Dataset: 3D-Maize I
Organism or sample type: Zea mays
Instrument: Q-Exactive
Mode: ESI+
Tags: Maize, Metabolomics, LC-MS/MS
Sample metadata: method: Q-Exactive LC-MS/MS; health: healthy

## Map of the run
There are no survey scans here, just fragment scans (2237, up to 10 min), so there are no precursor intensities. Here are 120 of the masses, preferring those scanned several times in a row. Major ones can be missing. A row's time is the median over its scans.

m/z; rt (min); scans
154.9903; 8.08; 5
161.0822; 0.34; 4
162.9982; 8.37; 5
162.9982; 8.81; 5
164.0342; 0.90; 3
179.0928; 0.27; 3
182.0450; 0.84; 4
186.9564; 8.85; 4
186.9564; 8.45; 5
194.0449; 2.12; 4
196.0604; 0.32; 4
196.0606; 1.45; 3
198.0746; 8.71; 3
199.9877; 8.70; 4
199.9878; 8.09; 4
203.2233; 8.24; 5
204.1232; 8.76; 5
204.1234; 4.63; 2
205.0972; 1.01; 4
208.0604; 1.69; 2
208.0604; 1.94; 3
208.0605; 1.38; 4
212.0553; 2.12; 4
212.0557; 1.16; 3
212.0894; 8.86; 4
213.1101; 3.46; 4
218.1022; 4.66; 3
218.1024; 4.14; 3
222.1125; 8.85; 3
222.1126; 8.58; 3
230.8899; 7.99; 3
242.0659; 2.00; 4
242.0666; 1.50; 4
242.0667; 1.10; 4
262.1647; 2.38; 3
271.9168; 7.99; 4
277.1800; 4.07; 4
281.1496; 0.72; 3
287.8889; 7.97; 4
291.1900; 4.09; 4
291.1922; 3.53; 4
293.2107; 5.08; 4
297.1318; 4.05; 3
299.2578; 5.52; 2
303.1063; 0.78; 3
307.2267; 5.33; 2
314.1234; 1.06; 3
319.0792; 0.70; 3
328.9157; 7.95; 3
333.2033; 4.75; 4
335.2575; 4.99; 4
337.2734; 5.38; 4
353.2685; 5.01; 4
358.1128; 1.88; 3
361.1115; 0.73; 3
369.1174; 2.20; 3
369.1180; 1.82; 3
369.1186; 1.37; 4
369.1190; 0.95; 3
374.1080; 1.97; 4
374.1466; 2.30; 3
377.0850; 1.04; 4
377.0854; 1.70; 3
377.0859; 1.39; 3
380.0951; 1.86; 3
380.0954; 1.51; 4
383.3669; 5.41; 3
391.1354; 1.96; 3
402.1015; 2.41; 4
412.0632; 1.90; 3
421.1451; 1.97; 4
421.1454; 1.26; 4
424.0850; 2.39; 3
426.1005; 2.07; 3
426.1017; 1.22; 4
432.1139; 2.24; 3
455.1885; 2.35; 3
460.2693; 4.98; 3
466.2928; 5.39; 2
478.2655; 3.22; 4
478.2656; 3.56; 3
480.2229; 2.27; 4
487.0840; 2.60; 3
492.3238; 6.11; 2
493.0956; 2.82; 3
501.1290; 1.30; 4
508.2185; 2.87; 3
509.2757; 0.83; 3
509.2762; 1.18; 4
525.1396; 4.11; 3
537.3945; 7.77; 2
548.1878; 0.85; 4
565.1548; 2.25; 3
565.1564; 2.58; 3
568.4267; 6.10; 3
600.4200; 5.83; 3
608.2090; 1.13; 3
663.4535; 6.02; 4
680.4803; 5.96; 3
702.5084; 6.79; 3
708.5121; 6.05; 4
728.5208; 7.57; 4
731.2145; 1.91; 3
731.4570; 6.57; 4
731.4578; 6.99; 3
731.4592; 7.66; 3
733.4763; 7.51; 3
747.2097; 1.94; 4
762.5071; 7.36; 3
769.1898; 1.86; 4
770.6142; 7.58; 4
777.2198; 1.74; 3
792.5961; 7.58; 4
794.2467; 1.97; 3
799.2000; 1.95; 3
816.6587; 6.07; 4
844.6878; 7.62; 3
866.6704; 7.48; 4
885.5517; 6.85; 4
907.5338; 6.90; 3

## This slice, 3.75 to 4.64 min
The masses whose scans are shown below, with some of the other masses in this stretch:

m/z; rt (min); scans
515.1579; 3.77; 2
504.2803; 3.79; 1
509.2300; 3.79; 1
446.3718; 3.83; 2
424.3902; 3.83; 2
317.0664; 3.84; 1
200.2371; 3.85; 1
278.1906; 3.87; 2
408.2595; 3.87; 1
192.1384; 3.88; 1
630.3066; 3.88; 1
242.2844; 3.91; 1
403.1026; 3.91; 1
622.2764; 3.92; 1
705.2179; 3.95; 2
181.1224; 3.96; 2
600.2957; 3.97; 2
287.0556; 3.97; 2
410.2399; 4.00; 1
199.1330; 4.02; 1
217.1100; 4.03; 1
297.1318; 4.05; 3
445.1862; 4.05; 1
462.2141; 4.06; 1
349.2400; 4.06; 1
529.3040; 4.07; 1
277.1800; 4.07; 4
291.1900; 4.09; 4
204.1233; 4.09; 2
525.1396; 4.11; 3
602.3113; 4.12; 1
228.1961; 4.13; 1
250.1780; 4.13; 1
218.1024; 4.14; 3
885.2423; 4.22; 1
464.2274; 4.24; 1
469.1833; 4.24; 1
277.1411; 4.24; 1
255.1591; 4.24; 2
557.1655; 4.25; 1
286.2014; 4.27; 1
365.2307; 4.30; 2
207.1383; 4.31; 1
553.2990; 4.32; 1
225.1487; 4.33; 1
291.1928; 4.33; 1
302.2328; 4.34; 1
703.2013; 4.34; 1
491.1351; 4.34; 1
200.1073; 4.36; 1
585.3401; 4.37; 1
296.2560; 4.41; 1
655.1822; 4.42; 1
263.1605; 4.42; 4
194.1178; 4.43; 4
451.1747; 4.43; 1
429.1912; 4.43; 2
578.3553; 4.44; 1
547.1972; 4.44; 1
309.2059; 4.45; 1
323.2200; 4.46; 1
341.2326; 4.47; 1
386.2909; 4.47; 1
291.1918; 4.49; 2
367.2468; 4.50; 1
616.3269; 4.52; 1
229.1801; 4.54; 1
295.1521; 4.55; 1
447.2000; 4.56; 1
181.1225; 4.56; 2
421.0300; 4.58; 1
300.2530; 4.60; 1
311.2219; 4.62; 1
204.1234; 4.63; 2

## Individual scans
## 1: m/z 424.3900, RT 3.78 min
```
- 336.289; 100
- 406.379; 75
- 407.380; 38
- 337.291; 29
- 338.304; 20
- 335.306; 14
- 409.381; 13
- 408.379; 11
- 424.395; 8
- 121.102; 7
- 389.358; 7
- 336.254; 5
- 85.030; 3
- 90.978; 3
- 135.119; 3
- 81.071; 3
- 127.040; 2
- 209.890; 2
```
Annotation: Ion formula probably C25H50N3O2+.
Annotated peaks:
424.395 C25H50N3O2+ (precursor)
406.379 C25H48N3O+ (loss of H2O)
336.289 C21H38NO2+ (loss of C4H12N2)
335.306 C21H39N2O+ (loss of C4H11NO)
121.102 C9H13+

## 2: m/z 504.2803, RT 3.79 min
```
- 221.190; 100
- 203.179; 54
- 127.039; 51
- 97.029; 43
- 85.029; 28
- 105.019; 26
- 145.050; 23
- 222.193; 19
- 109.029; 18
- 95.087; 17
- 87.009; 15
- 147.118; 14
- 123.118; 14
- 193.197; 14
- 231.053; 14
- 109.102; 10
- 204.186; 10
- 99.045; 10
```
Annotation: C24H42NO10+; most likely C24H38O10 as [M+NH4]+. No structure assigned.
Annotated peaks:
231.053 C12H9NO4+•
221.190 C15H25O+
203.179 C15H23+
145.050 C6H9O4+
127.039 C6H7O3+
109.102 C8H13+
109.029 C6H5O2+
105.019 C3H5O4+
99.045 C5H7O2+
97.029 C5H5O2+
85.029 C4H5O2+

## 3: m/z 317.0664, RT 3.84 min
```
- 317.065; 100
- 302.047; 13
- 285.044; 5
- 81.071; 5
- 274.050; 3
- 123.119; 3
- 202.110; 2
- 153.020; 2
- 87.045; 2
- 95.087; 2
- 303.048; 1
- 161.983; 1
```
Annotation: Ion formula probably C16H13O7+. This scan alone may not settle the call.

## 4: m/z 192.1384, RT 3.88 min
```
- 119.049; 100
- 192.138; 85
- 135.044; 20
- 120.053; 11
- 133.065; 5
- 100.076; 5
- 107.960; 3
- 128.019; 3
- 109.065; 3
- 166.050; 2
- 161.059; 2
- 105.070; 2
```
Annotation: Ion formula C12H18NO+; adduct and structure open. Class: Benzene and substituted derivatives.
Annotated peaks:
192.138 C12H18NO+ (precursor)
133.065 C9H9O+ (loss of C3H9N)
119.049 C8H7O+ (loss of C4H11N)
100.076 C5H10NO+ (loss of C7H8)

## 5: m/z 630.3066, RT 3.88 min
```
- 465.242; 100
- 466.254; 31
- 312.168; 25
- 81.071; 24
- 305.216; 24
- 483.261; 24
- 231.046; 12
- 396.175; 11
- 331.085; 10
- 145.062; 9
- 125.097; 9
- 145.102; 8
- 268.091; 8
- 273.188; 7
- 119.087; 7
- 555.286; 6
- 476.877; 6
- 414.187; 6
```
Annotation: Ion formula probably C38H40N5O4+. This ion alone may not settle the call.
Annotated peaks:
466.254 C35H32N+ (loss of C3H8N4O4)
414.187 C30H24NO+
396.175 C30H22N+
312.168 C13H22N5O4+
145.102 C11H13+
145.062 C5H9N2O3+

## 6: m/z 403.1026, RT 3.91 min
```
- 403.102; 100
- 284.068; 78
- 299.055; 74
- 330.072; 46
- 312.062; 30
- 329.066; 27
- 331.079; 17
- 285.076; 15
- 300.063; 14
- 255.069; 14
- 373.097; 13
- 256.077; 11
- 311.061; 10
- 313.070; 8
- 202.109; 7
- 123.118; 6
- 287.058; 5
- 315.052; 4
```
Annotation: C20H19O9+; most likely C20H18O9 as [M+H]+. No structure assigned. Class: Flavonoids.
Annotated peaks:
403.102 C20H19O9+ (precursor)
329.066 C17H13O7+ (loss of C3H6O2)
315.052 C16H11O7+ (loss of C4H8O2)
313.070 C17H13O6+ (loss of C3H6O3)
300.063 C16H12O6+•
299.055 C16H11O6+ (loss of C4H8O3)
285.076 C16H13O5+ (loss of C4H6O4)
284.068 C16H12O5+•

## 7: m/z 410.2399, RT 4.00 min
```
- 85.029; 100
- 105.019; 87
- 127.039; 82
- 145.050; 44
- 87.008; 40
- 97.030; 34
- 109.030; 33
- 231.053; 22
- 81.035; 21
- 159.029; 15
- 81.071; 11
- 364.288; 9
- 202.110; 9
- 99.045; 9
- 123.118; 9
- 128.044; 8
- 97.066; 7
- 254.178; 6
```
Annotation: C18H36NO9+; most likely C18H32O9 as [M+NH4]+. No structure assigned. Class: Fatty Acyls.
Annotated peaks:
159.029 C6H7O5+
145.050 C6H9O4+
127.039 C6H7O3+
123.118 C9H15+
105.019 C3H5O4+
99.045 C5H7O2+
87.008 C3H3O3+
85.029 C4H5O2+
81.071 C6H9+
Possible structures for C18H32O9 [M+NH4]+ (probability):
0.13 CCCCCCCCCOC1OC(COC(=O)CC(=O)O)C(O)C(O)C1O (in silico)
0.87 other

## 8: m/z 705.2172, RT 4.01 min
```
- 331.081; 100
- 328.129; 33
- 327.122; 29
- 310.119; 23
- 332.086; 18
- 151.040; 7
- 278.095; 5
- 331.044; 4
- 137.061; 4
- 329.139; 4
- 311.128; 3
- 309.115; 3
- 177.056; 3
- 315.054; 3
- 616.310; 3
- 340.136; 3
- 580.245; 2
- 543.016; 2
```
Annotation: Ion formula probably C37H37O14+.
Annotated peaks:
331.081 C17H15O7+
327.122 C19H19O5+
310.119 C19H18O4+•
151.040 C8H7O3+

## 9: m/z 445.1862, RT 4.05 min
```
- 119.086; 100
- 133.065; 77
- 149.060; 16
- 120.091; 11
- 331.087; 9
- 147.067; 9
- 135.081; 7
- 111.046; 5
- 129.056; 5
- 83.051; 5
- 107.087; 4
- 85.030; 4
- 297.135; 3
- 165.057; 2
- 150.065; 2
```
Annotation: Ion formula C24H29O8+; adduct and structure open. This ion alone may not settle the call.
Annotated peaks:
149.060 C9H9O2+
135.081 C9H11O+
133.065 C9H9O+
119.086 C9H11+

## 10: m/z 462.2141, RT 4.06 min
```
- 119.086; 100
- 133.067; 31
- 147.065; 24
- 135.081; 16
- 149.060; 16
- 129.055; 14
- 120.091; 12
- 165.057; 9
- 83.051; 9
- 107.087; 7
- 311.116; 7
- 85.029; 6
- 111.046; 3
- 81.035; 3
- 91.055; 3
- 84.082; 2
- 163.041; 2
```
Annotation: C24H32NO8+; most likely C24H28O8 as [M+NH4]+. No structure assigned.
Annotated peaks:
149.060 C9H9O2+
147.065 C6H11O4+
135.081 C9H11O+
129.055 C6H9O3+
119.086 C9H11+
107.087 C8H11+
85.029 C4H5O2+

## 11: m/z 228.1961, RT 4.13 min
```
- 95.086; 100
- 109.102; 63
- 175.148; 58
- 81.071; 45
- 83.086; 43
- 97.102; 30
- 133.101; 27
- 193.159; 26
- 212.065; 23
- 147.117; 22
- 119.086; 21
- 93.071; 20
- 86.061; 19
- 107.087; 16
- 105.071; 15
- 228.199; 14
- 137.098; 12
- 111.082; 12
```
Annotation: Ion formula C13H26NO2+; adduct and structure open. Class: Fatty Acyls.
Annotated peaks:
228.199 C13H26NO2+ (precursor)
193.159 C13H21O+ (loss of H2O + NH3)
175.148 C13H19+ (loss of 2 H2O + NH3)
147.117 C11H15+
133.101 C10H13+
119.086 C9H11+
109.102 C8H13+ (loss of C5H13NO2)
97.102 C7H13+ (loss of C6H13NO2)
95.086 C7H11+ (loss of C6H15NO2)
93.071 C7H9+
86.061 C4H8NO+ (loss of C9H18O)
83.086 C6H11+ (loss of C7H15NO2)
81.071 C6H9+ (loss of C7H17NO2)

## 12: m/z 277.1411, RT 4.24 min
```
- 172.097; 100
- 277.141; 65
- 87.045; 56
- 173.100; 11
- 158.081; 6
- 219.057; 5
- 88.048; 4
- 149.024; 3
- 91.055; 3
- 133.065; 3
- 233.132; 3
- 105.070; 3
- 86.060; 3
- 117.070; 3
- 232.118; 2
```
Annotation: Ion formula probably C14H22NaO4+. This ion alone may not settle the call.

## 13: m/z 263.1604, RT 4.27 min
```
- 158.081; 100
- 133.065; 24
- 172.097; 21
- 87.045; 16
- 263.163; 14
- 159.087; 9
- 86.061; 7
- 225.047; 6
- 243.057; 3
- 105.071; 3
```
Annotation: Ion formula probably C11H23N2O5+. This scan alone may not settle the call.
Annotated peaks:
263.163 C11H23N2O5+ (precursor)
172.097 C8H14NO3+ (loss of C3H9NO2)
158.081 C7H12NO3+ (loss of C4H11NO2)
133.065 C9H9O+
87.045 C4H7O2+ (loss of C7H16N2O3)
86.061 C4H8NO+ (loss of C7H15NO4)

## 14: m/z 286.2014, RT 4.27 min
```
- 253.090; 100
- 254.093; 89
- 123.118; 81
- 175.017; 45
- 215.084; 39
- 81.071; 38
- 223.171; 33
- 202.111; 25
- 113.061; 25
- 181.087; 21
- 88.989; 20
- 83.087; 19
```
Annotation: Ion formula probably C15H28NO4+. Some main peaks are unassigned, so the spectrum may be mixed.

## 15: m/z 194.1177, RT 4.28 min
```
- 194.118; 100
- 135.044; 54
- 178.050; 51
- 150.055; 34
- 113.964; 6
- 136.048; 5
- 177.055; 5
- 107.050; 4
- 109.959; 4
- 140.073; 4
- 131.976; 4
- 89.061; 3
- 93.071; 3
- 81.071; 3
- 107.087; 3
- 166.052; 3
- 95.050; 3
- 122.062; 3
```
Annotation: C11H16NO2+; most likely C11H15NO2 as [M+H]+. No structure assigned. This scan alone may not settle the call.
Annotated peaks:
194.118 C11H16NO2+ (precursor)
150.055 C8H8NO2+ (loss of C3H8)
135.044 C8H7O2+ (loss of C3H9N)
107.050 C7H7O+ (loss of C4H9NO)

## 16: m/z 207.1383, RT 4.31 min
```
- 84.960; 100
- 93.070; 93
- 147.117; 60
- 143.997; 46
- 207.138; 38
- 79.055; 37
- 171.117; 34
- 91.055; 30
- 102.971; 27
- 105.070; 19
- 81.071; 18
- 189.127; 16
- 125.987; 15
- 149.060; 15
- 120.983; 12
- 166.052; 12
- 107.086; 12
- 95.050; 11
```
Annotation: Ion formula C13H19O2+; adduct and structure open.
Annotated peaks:
207.138 C13H19O2+ (precursor)
189.127 C13H17O+ (loss of H2O)
171.117 C13H15+ (loss of 2 H2O)
149.060 C9H9O2+ (loss of C4H10)
147.117 C11H15+ (loss of C2H4O2)
107.086 C8H11+ (loss of C5H8O2)
105.070 C8H9+ (loss of C5H10O2)
95.050 C6H7O+ (loss of C7H12O)
93.070 C7H9+ (loss of C6H10O2)
91.055 C7H7+ (loss of C6H12O2)
81.071 C6H9+ (loss of C7H10O2)
79.055 C6H7+ (loss of C7H12O2)

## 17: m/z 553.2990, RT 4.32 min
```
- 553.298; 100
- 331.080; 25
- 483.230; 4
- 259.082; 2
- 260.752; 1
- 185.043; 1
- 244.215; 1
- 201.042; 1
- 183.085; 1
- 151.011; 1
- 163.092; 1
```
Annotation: Ion formula C27H46NaO10+; adduct and structure open. This ion alone may not settle the call.

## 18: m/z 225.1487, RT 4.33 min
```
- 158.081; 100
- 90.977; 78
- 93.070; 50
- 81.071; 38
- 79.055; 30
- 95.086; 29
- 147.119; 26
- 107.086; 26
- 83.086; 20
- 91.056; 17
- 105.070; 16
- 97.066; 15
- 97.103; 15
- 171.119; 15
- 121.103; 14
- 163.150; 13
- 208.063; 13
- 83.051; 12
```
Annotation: Ion formula C13H21O3+; adduct and structure open.

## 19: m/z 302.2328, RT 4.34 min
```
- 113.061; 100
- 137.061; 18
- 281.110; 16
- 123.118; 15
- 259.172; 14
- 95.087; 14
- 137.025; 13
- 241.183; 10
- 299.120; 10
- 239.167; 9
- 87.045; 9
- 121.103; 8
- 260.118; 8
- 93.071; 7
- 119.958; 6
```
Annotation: Ion formula C16H32NO4+; adduct and structure open. This scan alone may not settle the call. Some main peaks are unassigned, so the spectrum may be mixed.

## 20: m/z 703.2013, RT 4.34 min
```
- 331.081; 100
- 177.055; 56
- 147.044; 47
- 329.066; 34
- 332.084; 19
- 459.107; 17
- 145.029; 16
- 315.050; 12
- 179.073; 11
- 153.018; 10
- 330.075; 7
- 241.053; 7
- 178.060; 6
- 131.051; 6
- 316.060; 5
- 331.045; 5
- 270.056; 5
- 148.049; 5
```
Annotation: Ion formula probably C37H35O14+.
Annotated peaks:
459.107 C26H19O8+
331.081 C17H15O7+
331.045 C16H11O8+
329.066 C17H13O7+
315.050 C16H11O7+
177.055 C10H9O3+
153.018 C7H5O4+
147.044 C9H7O2+
145.029 C9H5O2+

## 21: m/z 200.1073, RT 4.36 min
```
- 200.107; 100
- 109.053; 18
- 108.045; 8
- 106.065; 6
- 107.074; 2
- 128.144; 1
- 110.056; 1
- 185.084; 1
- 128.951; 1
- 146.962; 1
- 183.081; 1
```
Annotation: C13H14NO+; most likely C13H13NO as [M+H]+. No structure assigned. Class: Benzene and substituted derivatives.
Annotated peaks:
200.107 C13H14NO+ (precursor)
109.053 C6H7NO+•
108.045 C6H6NO+ (loss of C7H8)
107.074 C7H9N+•
106.065 C7H8N+ (loss of C6H6O)
Possible structures for C13H13NO [M+H]+ (probability):
0.16 p-(p-Toluidino)phenol, Cc1ccc(Nc2ccc(O)cc2)cc1
0.03 4-(2-methylanilino)phenol, Cc1ccccc1Nc1ccc(O)cc1
0.81 other

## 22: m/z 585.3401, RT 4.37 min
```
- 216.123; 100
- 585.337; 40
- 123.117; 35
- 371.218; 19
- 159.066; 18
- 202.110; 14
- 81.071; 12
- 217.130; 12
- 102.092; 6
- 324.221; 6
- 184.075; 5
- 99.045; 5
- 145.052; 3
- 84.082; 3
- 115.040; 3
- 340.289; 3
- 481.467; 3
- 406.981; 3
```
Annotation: Ion formula probably C29H49N2O10+.
Annotated peaks:
585.337 C29H49N2O10+ (precursor)
371.218 C18H31N2O6+
216.123 C10H18NO4+
202.110 C12H14N2O+•
159.066 C7H11O4+
123.117 C9H15+
102.092 C5H12NO+
99.045 C5H7O2+

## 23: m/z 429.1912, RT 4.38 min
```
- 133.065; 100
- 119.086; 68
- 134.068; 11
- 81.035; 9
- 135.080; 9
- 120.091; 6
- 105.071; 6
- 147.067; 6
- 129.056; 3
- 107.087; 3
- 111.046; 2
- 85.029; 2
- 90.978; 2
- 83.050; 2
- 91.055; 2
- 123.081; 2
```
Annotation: Ion formula probably C24H29O7+. This scan alone may not settle the call.
Annotated peaks:
135.080 C9H11O+
133.065 C9H9O+
119.086 C9H11+

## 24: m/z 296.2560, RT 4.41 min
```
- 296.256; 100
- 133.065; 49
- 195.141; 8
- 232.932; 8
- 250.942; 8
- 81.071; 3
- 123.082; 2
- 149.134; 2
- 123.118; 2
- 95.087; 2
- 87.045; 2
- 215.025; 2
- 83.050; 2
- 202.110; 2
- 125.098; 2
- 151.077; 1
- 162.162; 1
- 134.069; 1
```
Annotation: Ion formula probably C16H35NNaO2+. This ion alone may not settle the call.

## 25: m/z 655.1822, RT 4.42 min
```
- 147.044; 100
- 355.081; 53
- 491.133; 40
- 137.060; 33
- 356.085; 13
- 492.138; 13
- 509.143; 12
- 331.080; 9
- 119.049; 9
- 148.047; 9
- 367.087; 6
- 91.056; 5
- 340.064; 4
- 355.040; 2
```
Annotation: C36H31O12+; most likely C36H30O12 as [M+H]+. No structure assigned.
Annotated peaks:
509.143 C27H25O10+ (loss of C9H6O2)
491.133 C27H23O9+ (loss of C9H8O3)
367.087 C13H19O12+
355.081 C19H15O7+
331.080 C17H15O7+
147.044 C9H7O2+
137.060 C8H9O2+
119.049 C8H7O+

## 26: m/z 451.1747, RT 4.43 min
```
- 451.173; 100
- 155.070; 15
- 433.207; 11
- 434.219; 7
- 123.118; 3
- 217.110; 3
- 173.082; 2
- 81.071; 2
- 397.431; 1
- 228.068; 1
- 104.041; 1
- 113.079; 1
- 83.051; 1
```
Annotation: Ion formula probably C24H28NaO7+. This ion alone may not settle the call.

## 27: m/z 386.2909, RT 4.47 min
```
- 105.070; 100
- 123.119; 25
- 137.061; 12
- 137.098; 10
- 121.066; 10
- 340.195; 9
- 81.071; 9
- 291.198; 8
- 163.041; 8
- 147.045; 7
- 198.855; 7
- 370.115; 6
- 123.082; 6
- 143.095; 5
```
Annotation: [M+NH4]+ of C21H36O5; a weak lead is Carboprost, CCCCCC(C)(O)C=CC1C(O)CC(O)C1CC=CCCCC(=O)O or something close to it. This scan alone may not settle the call.
Annotated peaks:
147.045 C9H7O2+
137.061 C8H9O2+
121.066 C8H9O+
105.070 C8H9+
81.071 C6H9+
Possible structures for C21H36O5 [M+NH4]+ (probability):
0.31 Carboprost, CCCCCC(C)(O)C=CC1C(O)CC(O)C1CC=CCCCC(=O)O
0.69 other

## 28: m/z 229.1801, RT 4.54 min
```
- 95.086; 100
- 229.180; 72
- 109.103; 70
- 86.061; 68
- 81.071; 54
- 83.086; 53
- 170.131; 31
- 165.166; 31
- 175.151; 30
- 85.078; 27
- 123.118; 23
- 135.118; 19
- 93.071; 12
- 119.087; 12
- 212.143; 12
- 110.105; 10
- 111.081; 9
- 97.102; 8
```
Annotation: C13H25O3+; most likely C13H24O3 as [M+H]+. No structure assigned.
Annotated peaks:
229.180 C13H25O3+ (precursor)
135.118 C10H15+
123.118 C9H15+ (loss of C4H10O3)
119.087 C9H11+
111.081 C7H11O+ (loss of C6H14O2)
97.102 C7H13+ (loss of C6H12O3)
95.086 C7H11+ (loss of C6H14O3)
93.071 C7H9+
83.086 C6H11+ (loss of C7H14O3)
81.071 C6H9+ (loss of C7H16O3)
Possible structures for C13H24O3 [M+H]+ (probability):
0.19 12-keto tridecanoic acid, CC(=O)CCCCCCCCCCC(=O)O
0.81 other

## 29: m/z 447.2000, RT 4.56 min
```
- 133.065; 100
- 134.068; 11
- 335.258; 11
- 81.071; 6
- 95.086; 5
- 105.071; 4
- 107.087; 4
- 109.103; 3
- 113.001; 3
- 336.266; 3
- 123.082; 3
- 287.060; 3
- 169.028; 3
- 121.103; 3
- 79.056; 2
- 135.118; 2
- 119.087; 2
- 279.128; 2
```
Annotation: Ion formula probably C24H31O8+. This scan alone may not settle the call.
Annotated peaks:
133.065 C9H9O+
95.086 C7H11+
81.071 C6H9+

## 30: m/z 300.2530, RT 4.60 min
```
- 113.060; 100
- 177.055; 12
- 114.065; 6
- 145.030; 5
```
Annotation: Ion formula C17H34NO3+; adduct and structure open.
Annotated peaks:
113.060 C6H9O2+ (loss of C11H25NO)

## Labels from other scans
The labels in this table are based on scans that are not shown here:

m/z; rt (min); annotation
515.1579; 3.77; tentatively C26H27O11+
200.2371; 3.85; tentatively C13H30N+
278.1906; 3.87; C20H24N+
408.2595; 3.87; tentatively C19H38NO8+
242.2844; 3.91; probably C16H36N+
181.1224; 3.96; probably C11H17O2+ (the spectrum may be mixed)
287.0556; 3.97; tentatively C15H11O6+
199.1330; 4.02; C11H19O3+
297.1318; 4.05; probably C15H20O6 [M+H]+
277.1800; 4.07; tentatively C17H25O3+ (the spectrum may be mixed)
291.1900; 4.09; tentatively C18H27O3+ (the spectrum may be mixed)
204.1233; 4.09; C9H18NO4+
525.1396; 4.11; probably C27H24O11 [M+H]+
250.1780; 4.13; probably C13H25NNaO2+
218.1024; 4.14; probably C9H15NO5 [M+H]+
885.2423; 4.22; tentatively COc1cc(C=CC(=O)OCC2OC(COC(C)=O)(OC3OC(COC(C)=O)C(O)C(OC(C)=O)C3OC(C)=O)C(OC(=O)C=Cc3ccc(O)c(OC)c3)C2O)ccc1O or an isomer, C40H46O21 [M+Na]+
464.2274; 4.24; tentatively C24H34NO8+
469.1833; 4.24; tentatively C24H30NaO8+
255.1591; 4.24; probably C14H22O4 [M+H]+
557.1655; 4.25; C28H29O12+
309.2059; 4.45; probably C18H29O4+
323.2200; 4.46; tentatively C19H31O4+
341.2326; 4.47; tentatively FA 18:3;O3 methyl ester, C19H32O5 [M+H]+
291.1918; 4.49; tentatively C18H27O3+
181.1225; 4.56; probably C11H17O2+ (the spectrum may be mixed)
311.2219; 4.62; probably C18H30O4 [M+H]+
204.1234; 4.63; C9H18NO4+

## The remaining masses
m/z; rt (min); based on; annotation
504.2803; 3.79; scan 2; probably C24H38O10 [M+NH4]+
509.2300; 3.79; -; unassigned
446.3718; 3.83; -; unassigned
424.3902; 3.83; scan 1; tentatively C25H50N3O2+
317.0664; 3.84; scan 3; tentatively C16H13O7+
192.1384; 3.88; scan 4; C12H18NO+
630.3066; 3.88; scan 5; tentatively C38H40N5O4+
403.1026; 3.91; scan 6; probably C20H18O9 [M+H]+
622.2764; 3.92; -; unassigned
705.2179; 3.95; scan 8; tentatively C37H37O14+
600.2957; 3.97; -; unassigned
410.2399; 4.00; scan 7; probably C18H32O9 [M+NH4]+
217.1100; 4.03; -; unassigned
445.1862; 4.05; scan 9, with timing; probably [M+H]+ of the molecule that gives 462.2141 (C24H28O8)
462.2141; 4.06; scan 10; probably C24H28O8 [M+NH4]+
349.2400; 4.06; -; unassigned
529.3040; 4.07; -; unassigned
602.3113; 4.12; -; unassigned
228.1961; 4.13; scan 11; C13H26NO2+
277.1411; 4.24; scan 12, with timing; probably [M+Na]+ of the molecule that gives 255.1591 (C14H22O4)
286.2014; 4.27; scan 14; tentatively C15H28NO4+ (the spectrum may be mixed)
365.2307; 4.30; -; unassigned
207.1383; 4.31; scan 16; C13H19O2+
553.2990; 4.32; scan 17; probably C27H46NaO10+
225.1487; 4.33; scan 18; probably C13H21O3+
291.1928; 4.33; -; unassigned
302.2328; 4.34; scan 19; probably C16H32NO4+ (the spectrum may be mixed)
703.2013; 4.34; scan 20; tentatively C37H35O14+
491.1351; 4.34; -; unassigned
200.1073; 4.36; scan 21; probably C13H13NO [M+H]+
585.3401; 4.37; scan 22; tentatively C29H49N2O10+
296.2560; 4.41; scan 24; tentatively C16H35NNaO2+
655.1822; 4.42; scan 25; probably C36H30O12 [M+H]+
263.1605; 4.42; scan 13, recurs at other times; tentatively C11H23N2O5+ (perhaps background, or a peak's tail)
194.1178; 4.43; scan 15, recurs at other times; probably C11H15NO2 [M+H]+ (perhaps background, or a peak's tail)
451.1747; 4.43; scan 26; tentatively C24H28NaO7+
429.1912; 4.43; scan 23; tentatively C24H29O7+
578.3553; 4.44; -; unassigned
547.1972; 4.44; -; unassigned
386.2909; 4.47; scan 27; tentatively Carboprost or an isomer, C21H36O5 [M+NH4]+
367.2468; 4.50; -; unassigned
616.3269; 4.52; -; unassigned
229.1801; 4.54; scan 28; probably C13H24O3 [M+H]+
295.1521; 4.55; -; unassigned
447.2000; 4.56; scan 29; tentatively C24H31O8+
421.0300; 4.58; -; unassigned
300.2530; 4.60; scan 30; C17H34NO3+

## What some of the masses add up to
- At 4.06 min, 2 masses probably come from one molecule, C24H28O8: 462.2141 [M+NH4]+ and 445.1862 [M+H]+.
- At 4.24 min, 2 masses probably come from one molecule, C14H22O4: 255.1591 [M+H]+ and 277.1411 [M+Na]+.